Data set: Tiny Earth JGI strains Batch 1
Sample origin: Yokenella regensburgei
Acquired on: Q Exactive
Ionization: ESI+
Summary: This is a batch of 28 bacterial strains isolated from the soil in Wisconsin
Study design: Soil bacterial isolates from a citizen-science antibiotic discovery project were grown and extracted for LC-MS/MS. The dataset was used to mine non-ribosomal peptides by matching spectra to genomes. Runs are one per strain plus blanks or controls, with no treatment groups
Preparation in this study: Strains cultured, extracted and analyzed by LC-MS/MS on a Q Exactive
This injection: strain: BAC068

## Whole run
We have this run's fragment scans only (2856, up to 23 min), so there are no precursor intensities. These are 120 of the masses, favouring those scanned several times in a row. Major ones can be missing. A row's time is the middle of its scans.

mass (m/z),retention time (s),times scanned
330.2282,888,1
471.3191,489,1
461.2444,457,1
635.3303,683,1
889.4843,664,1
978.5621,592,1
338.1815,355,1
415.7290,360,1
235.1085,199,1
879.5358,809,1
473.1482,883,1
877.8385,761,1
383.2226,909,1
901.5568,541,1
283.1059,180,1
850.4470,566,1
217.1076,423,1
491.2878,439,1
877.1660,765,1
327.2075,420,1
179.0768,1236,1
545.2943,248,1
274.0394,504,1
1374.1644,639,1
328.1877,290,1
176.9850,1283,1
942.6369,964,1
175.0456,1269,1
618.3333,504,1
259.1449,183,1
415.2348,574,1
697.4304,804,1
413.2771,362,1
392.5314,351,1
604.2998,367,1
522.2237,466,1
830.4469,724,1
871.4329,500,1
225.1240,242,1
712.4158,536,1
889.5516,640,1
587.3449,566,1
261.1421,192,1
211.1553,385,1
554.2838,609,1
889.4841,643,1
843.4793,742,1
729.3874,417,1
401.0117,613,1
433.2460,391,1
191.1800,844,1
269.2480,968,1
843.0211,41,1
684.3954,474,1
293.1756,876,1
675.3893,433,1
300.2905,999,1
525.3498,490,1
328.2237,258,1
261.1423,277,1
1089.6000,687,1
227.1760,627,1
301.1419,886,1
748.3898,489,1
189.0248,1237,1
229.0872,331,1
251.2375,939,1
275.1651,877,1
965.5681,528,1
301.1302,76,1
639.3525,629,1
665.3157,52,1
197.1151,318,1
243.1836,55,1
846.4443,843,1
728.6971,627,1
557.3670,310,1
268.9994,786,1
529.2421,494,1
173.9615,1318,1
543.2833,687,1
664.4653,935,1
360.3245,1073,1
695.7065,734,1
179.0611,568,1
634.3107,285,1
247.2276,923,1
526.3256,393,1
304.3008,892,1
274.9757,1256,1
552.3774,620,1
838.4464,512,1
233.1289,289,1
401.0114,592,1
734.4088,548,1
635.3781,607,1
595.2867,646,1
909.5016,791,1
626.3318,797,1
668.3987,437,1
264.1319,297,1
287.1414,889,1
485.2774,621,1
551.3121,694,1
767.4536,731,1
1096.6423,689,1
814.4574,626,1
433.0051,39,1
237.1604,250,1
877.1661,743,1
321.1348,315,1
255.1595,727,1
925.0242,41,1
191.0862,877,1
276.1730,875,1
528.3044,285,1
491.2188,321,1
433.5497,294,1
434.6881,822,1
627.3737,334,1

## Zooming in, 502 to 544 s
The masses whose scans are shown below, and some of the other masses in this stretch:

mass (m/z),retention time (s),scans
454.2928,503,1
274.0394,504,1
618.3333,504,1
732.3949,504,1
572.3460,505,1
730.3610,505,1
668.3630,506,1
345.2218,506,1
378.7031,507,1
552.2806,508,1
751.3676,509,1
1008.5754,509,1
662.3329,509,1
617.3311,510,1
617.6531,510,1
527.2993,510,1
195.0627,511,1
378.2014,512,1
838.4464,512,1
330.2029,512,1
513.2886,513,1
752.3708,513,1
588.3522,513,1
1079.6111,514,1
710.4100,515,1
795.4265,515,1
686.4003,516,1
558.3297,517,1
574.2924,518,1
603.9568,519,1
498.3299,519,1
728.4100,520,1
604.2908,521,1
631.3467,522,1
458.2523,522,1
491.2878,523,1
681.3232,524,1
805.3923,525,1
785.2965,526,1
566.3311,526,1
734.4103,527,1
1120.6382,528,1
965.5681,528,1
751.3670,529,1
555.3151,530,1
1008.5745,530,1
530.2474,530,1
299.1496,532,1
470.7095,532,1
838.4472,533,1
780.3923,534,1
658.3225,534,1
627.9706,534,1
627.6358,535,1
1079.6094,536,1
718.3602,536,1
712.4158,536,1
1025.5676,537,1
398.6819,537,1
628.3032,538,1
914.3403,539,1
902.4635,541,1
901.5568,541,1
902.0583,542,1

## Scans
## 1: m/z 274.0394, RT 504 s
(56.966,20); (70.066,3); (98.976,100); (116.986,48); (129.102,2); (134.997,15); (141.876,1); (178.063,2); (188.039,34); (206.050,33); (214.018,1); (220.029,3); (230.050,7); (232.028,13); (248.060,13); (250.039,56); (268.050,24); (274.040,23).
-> Reads as calcium adduct ion (CaC12H12NO4+).

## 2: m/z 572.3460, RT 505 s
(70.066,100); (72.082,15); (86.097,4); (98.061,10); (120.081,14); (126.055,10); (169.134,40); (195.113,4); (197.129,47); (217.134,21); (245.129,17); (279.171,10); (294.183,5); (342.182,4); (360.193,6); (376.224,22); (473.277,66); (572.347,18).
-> [M+H]+ of C30H45N5O6; a weak lead is CC(C)CC(NC(=O)C(Cc1ccccc1)NC(=O)C1CCCN1C(=O)C1CCCN1C(=O)C(N)C(C)C)C(=O)O or something close to it. Likely class: Polypeptides.
Peak assignments:
  572.347 C30H46N5O6+ (precursor)
  473.277 C25H37N4O5+ (loss of C5H9NO)
  376.224 C20H30N3O4+
  360.193 C19H26N3O4+
  342.182 C19H24N3O3+
  294.183 C15H24N3O3+
  279.171 C15H23N2O3+
  245.129 C14H17N2O2+
  217.134 C13H17N2O+
  197.129 C10H17N2O2+
  195.113 C10H15N2O2+
  169.134 C9H17N2O+
  126.055 C6H8NO2+
  120.081 C8H10N+
  98.061 C5H8NO+
  86.097 C5H12N+
  72.082 C4H10N+
  70.066 C4H8N+

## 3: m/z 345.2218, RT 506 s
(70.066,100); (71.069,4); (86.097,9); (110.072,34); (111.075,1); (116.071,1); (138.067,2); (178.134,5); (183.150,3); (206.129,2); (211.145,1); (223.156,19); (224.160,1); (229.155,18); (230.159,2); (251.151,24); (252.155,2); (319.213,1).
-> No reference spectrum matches. No formula scored well. By mass alone: 110.072 C5H8N3+, 86.097 C5H12N+. Possible markers: 110.072 (histidine immonium).

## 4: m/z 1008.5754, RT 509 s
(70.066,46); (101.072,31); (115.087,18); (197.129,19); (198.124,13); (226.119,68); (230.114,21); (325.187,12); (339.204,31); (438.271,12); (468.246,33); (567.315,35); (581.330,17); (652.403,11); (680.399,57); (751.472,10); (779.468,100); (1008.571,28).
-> [M+H]+ of C46H77N11O14; a weak lead is CCC(C)C(NC(=O)C(CCC(=O)O)NC(=O)C(CC(C)C)NC(=O)C(CCC(N)=O)NC(=O)C1CCCN1C(=O)C(N)C(C)C)C(=O)NC(C(=O)N1CCCC1C(=O)NC(CC(N)=O)C(=O)O)C(C)C or something close to it.
Structure candidates for C46H77N11O14 [M+H]+, most likely first:
  CCC(C)C(NC(=O)C(CCC(=O)O)NC(=O)C(CC(C)C)NC(=O)C(CCC(N)=O)NC(=O)C1CCCN1C(=O)C(N)C(C)C)C(=O)NC(C(=O)N1CCCC1C(=O)NC(CC(N)=O)C(=O)O)C(C)C (0.24)
  something else (0.76)
Peak assignments:
  1008.571 C46H78N11O14+ (precursor)
  438.271 C20H40NO9+
  339.204 C16H27N4O4+
  230.114 C9H16N3O4+
  226.119 C10H16N3O3+
  198.124 C9H16N3O2+
  197.129 C10H17N2O2+
  115.087 C5H11N2O+
  101.072 C4H9N2O+
  70.066 C4H8N+

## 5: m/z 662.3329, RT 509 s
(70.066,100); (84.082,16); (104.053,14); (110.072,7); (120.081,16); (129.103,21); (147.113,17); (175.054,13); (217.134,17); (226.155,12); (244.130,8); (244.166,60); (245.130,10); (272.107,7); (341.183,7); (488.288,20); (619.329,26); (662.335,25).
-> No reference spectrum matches. No formula scored well. By mass alone: 147.113 C6H15N2O2+, 129.103 C6H13N2O+, 120.081 C8H10N+, 110.072 C5H8N3+, 84.082 C5H10N+. Possible markers: 120.081 (phenylalanine immonium), 84.082 (lysine or pipecolate immonium).

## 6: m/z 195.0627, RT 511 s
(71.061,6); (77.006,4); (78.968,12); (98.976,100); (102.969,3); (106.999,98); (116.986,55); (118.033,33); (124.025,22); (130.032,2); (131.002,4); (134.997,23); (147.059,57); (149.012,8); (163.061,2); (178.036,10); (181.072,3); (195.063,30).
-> C6H15N2OS2+; most likely C6H14N2OS2 as [M+H]+. No structure assigned. Likely class: Carboxylic acids and derivatives.
Structure candidates for C6H14N2OS2 [M+H]+, most likely first:
  CSSCCNC(=O)CCN (in silico) (0.22)
  something else (0.78)
Peak assignments:
  195.063 C6H15N2OS2+ (precursor)
  178.036 C6H12NOS2+ (loss of NH3)
  147.059 C5H11N2OS+ (loss of CH4S)
  124.025 C3H10NS2+ (loss of C3H5NO)
  118.033 C4H8NOS+ (loss of C2H7NS)
  106.999 C3H7S2+ (loss of C3H8N2O)
  78.968 CH3S2+
  71.061 C3H7N2+

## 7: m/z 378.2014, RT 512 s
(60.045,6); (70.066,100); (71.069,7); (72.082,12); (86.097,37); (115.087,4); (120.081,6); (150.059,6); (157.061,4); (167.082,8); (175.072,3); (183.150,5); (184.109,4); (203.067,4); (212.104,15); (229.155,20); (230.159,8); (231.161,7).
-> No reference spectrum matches. No formula scored well. By mass alone: 167.082 C8H11N2O2+, 120.081 C8H10N+, 86.097 C5H12N+. Possible markers: 86.097 (leucine or isoleucine immonium).

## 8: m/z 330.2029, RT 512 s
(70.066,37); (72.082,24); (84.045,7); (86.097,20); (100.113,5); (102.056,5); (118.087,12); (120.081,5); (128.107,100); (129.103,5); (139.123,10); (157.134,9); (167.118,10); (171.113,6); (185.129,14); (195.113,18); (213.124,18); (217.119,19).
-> C15H28N3O5+; most likely C15H27N3O5 as [M+H]+. No structure assigned.
Peak assignments:
  217.119 C9H17N2O4+
  213.124 C10H17N2O3+
  195.113 C10H15N2O2+
  185.129 C9H17N2O2+
  171.113 C8H15N2O2+
  167.118 C9H15N2O+
  157.134 C8H17N2O+
  139.123 C8H15N2+
  129.103 C6H13N2O+
  128.107 C7H14NO+
  120.081 C8H10N+
  118.087 C5H12NO2+
  102.056 C4H8NO2+
  100.113 C6H14N+
  86.097 C5H12N+
  84.045 C4H6NO+
  72.082 C4H10N+
  70.066 C4H8N+

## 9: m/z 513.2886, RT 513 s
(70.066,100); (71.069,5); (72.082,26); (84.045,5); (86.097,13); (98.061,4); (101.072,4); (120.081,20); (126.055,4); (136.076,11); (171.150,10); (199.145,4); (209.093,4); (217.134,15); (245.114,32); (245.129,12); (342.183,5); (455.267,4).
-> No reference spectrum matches. No formula scored well. By mass alone: 171.150 C9H19N2O+, 136.076 C8H10NO+, 120.081 C8H10N+, 86.097 C5H12N+, 84.045 C4H6NO+. Possible markers: 120.081 (phenylalanine immonium).

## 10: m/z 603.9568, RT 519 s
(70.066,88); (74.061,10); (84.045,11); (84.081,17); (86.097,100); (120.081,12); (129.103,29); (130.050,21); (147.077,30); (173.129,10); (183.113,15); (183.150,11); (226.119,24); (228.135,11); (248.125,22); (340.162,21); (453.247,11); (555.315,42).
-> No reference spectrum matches. No formula scored well. By mass alone: 173.129 C8H17N2O2+, 147.077 C5H11N2O3+, 130.050 C5H8NO3+, 129.103 C6H13N2O+, 120.081 C8H10N+, 86.097 C5H12N+, 84.081 C5H10N+, 84.045 C4H6NO+. Possible markers: 86.097 (leucine or isoleucine immonium), 84.081 (lysine or pipecolate immonium).

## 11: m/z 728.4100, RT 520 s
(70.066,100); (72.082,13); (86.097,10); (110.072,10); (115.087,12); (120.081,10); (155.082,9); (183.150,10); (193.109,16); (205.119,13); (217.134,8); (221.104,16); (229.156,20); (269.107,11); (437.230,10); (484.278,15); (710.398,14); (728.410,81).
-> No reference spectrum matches. No formula scored well. By mass alone: 155.082 C7H11N2O2+, 120.081 C8H10N+, 115.087 C5H11N2O+, 110.072 C5H8N3+, 86.097 C5H12N+.

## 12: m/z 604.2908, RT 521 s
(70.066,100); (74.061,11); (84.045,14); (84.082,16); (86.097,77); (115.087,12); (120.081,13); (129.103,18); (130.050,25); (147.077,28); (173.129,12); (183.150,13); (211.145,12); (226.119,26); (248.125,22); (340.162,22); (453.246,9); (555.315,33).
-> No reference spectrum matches. No formula scored well. By mass alone: 173.129 C8H17N2O2+, 147.077 C5H11N2O3+, 130.050 C5H8NO3+, 129.103 C6H13N2O+, 120.081 C8H10N+, 115.087 C5H11N2O+, 86.097 C5H12N+, 84.082 C5H10N+, 84.045 C4H6NO+. Possible markers: 86.097 (leucine or isoleucine immonium), 84.082 (lysine or pipecolate immonium).

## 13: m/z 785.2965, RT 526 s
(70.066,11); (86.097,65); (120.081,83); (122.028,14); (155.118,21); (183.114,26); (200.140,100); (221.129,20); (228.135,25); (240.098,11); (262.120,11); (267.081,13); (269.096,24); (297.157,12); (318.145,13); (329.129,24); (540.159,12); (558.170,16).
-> C32H49N8O11S2+; most likely C32H48N8O11S2 as [M+H]+. No structure assigned.
Peak assignments:
  262.120 C13H16N3O3+
  240.098 C10H14N3O4+
  228.135 C10H18N3O3+
  200.140 C9H18N3O2+
  155.118 C8H15N2O+
  122.028 C3H8NO2S+
  120.081 C8H10N+
  86.097 C5H12N+
  70.066 C4H8N+

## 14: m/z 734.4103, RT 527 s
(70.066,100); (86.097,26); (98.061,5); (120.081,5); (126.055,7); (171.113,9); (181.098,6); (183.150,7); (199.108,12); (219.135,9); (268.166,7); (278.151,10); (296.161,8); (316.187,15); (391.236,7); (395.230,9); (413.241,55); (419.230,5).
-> Ion formula probably C35H56N7O10+.
Peak assignments:
  391.236 C20H31N4O4+
  316.187 C14H26N3O5+
  296.161 C14H22N3O4+
  278.151 C14H20N3O3+
  268.166 C13H22N3O3+
  219.135 C9H19N2O4+
  199.108 C9H15N2O3+
  183.150 C10H19N2O+
  181.098 C9H13N2O2+
  171.113 C8H15N2O2+
  126.055 C6H8NO2+
  120.081 C8H10N+
  98.061 C5H8NO+
  86.097 C5H12N+
  70.066 C4H8N+

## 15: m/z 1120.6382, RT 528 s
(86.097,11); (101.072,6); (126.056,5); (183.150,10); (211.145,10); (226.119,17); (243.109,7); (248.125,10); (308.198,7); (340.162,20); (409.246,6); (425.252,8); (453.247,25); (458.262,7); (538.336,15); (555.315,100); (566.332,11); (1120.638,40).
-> Ion formula probably C51H86N13O15+. This ion alone may not settle the call.

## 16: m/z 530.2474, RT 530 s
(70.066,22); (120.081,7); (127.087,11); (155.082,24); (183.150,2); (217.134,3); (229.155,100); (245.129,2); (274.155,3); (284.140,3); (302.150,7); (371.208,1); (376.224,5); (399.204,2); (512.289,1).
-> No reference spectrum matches. No formula scored well. By mass alone: 155.082 C7H11N2O2+, 127.087 C6H11N2O+, 120.081 C8H10N+.

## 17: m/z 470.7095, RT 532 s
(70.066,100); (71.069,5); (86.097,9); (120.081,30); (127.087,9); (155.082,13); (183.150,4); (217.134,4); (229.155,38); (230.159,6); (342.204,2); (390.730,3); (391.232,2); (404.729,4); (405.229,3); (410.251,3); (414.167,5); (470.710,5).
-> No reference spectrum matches. No formula scored well. By mass alone: 155.082 C7H11N2O2+, 127.087 C6H11N2O+, 120.081 C8H10N+, 86.097 C5H12N+. Possible markers: 120.081 (phenylalanine immonium).

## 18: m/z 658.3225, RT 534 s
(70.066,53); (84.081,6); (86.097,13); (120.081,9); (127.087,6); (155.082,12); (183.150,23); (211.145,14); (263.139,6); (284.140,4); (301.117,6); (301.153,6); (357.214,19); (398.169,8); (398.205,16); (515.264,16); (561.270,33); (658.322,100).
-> Ion formula probably C34H45N5NaO7+.
Peak assignments:
  658.322 C34H45N5NaO7+ (precursor)
  561.270 C29H38N4NaO6+ (loss of C5H7NO)
  515.264 C28H36N4NaO4+
  357.214 C16H29N4O5+
  301.153 C15H22N2NaO3+
  301.117 C14H18N2NaO4+
  284.140 C16H18N3O2+
  263.139 C12H17N5O2+•
  211.145 C11H19N2O2+
  183.150 C10H19N2O+
  155.082 C7H11N2O2+
  127.087 C6H11N2O+
  120.081 C8H10N+
  86.097 C5H12N+
  84.081 C5H10N+
  70.066 C4H8N+

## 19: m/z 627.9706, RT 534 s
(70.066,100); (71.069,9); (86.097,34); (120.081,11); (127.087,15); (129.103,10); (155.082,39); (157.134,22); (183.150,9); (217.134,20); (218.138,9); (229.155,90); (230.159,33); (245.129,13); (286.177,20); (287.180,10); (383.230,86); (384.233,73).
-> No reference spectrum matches. No formula scored well. By mass alone: 157.134 C8H17N2O+, 155.082 C7H11N2O2+, 129.103 C6H13N2O+, 127.087 C6H11N2O+, 120.081 C8H10N+, 86.097 C5H12N+. Possible markers: 86.097 (leucine or isoleucine immonium).

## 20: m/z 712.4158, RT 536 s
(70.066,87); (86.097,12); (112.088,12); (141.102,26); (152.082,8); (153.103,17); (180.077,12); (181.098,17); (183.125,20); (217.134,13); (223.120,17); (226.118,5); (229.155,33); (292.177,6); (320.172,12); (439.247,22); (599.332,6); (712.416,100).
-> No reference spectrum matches. No formula scored well. By mass alone: 153.103 C8H13N2O+, 152.082 C7H10N3O+, 141.102 C7H13N2O+, 112.088 C5H10N3+.

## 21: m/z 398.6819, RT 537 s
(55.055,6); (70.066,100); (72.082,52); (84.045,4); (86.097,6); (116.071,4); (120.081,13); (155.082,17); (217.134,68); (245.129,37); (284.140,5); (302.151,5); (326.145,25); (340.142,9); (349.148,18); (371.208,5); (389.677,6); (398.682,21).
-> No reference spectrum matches. No formula scored well. By mass alone: 155.082 C7H11N2O2+, 120.081 C8H10N+, 86.097 C5H12N+.

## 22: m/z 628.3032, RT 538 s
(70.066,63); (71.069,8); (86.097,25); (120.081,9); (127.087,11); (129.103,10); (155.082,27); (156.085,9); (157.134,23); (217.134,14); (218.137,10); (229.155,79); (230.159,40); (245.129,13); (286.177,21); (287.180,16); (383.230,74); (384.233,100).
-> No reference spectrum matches. No formula scored well. By mass alone: 157.134 C8H17N2O+, 155.082 C7H11N2O2+, 129.103 C6H13N2O+, 127.087 C6H11N2O+, 120.081 C8H10N+, 86.097 C5H12N+. Possible markers: 86.097 (leucine or isoleucine immonium).

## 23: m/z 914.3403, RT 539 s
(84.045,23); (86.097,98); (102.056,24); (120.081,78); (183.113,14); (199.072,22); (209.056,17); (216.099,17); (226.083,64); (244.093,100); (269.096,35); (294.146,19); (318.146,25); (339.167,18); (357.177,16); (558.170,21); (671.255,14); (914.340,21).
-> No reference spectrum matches. No formula scored well. By mass alone: 120.081 C8H10N+, 102.056 C4H8NO2+, 86.097 C5H12N+. Possible markers: 120.081 (phenylalanine immonium), 86.097 (leucine or isoleucine immonium).

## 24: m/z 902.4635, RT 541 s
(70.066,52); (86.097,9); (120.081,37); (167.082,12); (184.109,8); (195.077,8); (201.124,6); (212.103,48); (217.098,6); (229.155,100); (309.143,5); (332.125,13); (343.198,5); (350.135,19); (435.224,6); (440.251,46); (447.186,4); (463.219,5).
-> [M+H]+ of C42H63N9O13; a weak lead is CCC(C)C(NC(=O)C1CCCN1C(=O)C(CC(N)=O)NC(=O)C1CCCN1C(=O)C(NC(=O)C(CC(=O)O)NC(=O)C(CO)NC(=O)C(N)Cc1ccccc1)C(C)CC)C(=O)O or something close to it. Likely class: Peptidomimetics.
Structure candidates for C42H63N9O13 [M+H]+, most likely first:
  CCC(C)C(NC(=O)C1CCCN1C(=O)C(CC(N)=O)NC(=O)C1CCCN1C(=O)C(NC(=O)C(CC(=O)O)NC(=O)C(CO)NC(=O)C(N)Cc1ccccc1)C(C)CC)C(=O)O (0.28)
  CCC(C)C(NC(=O)C(CC(=O)O)NC(=O)C(CO)NC(=O)C(N)Cc1ccccc1)C(=O)N1CCCC1C(=O)NC(CC(N)=O)C(=O)N1CCCC1C(=O)NC(CC(C)C)C(=O)O (in silico) (0.03)
  something else (0.69)
Peak assignments:
  350.135 C16H20N3O6+
  343.198 C14H31O9+
  332.125 C16H18N3O5+
  309.143 C11H17N8O3+
  229.155 C11H21N2O3+
  217.098 C12H13N2O2+
  212.103 C9H14N3O3+
  201.124 C9H17N2O3+
  195.077 C9H11N2O3+
  184.109 C8H14N3O2+
  167.082 C8H11N2O2+
  120.081 C8H10N+
  86.097 C5H12N+
  70.066 C4H8N+

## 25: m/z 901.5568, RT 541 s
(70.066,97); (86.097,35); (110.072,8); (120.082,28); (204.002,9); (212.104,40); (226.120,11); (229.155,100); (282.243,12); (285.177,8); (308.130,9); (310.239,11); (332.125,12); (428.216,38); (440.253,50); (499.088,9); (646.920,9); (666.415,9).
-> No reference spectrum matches. No formula scored well. By mass alone: 120.082 C8H10N+, 110.072 C5H8N3+, 86.097 C5H12N+. Possible markers: 120.082 (phenylalanine immonium), 86.097 (leucine or isoleucine immonium).

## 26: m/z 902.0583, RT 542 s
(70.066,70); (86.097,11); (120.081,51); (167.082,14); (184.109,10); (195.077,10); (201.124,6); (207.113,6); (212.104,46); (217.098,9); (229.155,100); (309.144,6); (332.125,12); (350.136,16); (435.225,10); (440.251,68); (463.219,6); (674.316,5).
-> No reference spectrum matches. No formula scored well. By mass alone: 167.082 C8H11N2O2+, 120.081 C8H10N+, 86.097 C5H12N+. Possible markers: 120.081 (phenylalanine immonium).

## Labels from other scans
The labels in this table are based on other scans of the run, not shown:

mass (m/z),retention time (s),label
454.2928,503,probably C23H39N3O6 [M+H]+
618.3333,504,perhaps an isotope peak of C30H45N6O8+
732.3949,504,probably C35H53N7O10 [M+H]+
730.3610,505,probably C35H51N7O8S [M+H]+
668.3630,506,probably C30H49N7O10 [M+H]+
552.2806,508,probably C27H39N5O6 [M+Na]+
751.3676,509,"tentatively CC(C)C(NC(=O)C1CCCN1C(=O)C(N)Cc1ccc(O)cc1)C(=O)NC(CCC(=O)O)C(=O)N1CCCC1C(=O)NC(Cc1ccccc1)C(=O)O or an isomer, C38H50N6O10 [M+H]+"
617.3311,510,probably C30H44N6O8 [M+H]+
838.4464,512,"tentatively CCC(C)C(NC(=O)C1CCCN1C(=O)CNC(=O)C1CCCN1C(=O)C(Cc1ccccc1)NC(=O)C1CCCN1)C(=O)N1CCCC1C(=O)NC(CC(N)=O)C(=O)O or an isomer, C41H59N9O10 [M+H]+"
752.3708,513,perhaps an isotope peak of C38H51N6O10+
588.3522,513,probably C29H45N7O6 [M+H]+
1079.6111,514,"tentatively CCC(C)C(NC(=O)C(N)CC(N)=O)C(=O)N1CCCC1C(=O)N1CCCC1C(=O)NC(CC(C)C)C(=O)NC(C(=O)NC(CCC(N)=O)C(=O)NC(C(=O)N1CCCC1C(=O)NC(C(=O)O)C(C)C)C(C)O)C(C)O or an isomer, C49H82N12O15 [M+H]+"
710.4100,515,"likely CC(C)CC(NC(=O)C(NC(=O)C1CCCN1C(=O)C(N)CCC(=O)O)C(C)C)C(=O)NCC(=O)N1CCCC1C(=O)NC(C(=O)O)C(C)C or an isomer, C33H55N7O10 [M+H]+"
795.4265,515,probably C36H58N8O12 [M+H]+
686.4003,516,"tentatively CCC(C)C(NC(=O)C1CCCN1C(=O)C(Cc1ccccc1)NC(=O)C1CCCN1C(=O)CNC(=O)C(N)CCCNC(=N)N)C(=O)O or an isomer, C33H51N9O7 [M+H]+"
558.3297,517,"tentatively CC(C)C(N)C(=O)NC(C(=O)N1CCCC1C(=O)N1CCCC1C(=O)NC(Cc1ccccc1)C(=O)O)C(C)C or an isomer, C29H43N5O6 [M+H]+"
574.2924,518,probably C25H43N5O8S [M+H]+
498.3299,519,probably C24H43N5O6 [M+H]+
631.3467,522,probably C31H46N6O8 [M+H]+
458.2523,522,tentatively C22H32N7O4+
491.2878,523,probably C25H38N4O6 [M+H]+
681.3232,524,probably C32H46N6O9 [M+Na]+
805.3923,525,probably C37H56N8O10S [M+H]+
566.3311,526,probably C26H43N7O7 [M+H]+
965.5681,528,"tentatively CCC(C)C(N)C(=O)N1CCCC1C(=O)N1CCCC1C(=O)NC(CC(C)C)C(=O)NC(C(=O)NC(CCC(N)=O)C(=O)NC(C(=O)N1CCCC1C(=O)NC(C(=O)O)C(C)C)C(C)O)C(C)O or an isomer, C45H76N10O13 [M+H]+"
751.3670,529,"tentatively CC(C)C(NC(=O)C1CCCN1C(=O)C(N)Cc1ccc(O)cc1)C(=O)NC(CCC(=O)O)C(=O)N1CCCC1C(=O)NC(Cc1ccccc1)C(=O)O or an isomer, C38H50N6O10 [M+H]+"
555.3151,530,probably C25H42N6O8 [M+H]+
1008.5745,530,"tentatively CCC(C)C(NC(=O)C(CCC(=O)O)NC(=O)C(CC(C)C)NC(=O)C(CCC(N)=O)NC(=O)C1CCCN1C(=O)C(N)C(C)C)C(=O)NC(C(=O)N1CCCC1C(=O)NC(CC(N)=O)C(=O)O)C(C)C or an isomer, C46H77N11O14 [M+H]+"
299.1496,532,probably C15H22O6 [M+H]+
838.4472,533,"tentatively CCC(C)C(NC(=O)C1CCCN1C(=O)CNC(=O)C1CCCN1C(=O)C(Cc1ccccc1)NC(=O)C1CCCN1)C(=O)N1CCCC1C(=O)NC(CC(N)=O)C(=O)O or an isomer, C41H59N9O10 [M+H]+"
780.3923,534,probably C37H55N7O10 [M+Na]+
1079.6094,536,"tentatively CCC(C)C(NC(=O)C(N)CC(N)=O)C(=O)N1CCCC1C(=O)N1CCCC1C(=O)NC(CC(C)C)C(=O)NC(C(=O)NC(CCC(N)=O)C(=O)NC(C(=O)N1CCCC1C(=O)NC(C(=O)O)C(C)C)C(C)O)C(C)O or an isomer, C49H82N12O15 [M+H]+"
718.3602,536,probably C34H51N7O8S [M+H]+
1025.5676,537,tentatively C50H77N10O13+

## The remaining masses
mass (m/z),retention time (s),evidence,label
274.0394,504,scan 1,probably a calcium adduct ion
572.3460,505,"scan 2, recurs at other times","tentatively CC(C)CC(NC(=O)C(Cc1ccccc1)NC(=O)C1CCCN1C(=O)C1CCCN1C(=O)C(N)C(C)C)C(=O)O or an isomer, C30H45N5O6 [M+H]+ (perhaps background, or a peak's tail)"
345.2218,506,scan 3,no label
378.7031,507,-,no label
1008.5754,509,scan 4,"tentatively CCC(C)C(NC(=O)C(CCC(=O)O)NC(=O)C(CC(C)C)NC(=O)C(CCC(N)=O)NC(=O)C1CCCN1C(=O)C(N)C(C)C)C(=O)NC(C(=O)N1CCCC1C(=O)NC(CC(N)=O)C(=O)O)C(C)C or an isomer, C46H77N11O14 [M+H]+"
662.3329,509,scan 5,no label
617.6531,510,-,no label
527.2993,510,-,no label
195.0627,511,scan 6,probably C6H14N2OS2 [M+H]+
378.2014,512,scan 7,no label
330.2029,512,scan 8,probably C15H27N3O5 [M+H]+
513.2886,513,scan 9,no label
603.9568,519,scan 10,no label
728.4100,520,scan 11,no label
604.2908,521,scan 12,no label
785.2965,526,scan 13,probably C32H48N8O11S2 [M+H]+
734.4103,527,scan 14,tentatively C35H56N7O10+
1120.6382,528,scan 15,tentatively C51H86N13O15+
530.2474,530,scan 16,no label
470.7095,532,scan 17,no label
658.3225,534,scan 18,tentatively C34H45N5NaO7+
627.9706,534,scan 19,no label
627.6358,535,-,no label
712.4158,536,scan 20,no label
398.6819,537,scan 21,no label
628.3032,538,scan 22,no label
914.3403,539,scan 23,no label
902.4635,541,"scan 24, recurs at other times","tentatively CCC(C)C(NC(=O)C1CCCN1C(=O)C(CC(N)=O)NC(=O)C1CCCN1C(=O)C(NC(=O)C(CC(=O)O)NC(=O)C(CO)NC(=O)C(N)Cc1ccccc1)C(C)CC)C(=O)O or an isomer, C42H63N9O13 [M+H]+ (perhaps background, or a peak's tail)"
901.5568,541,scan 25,no label
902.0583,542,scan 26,no label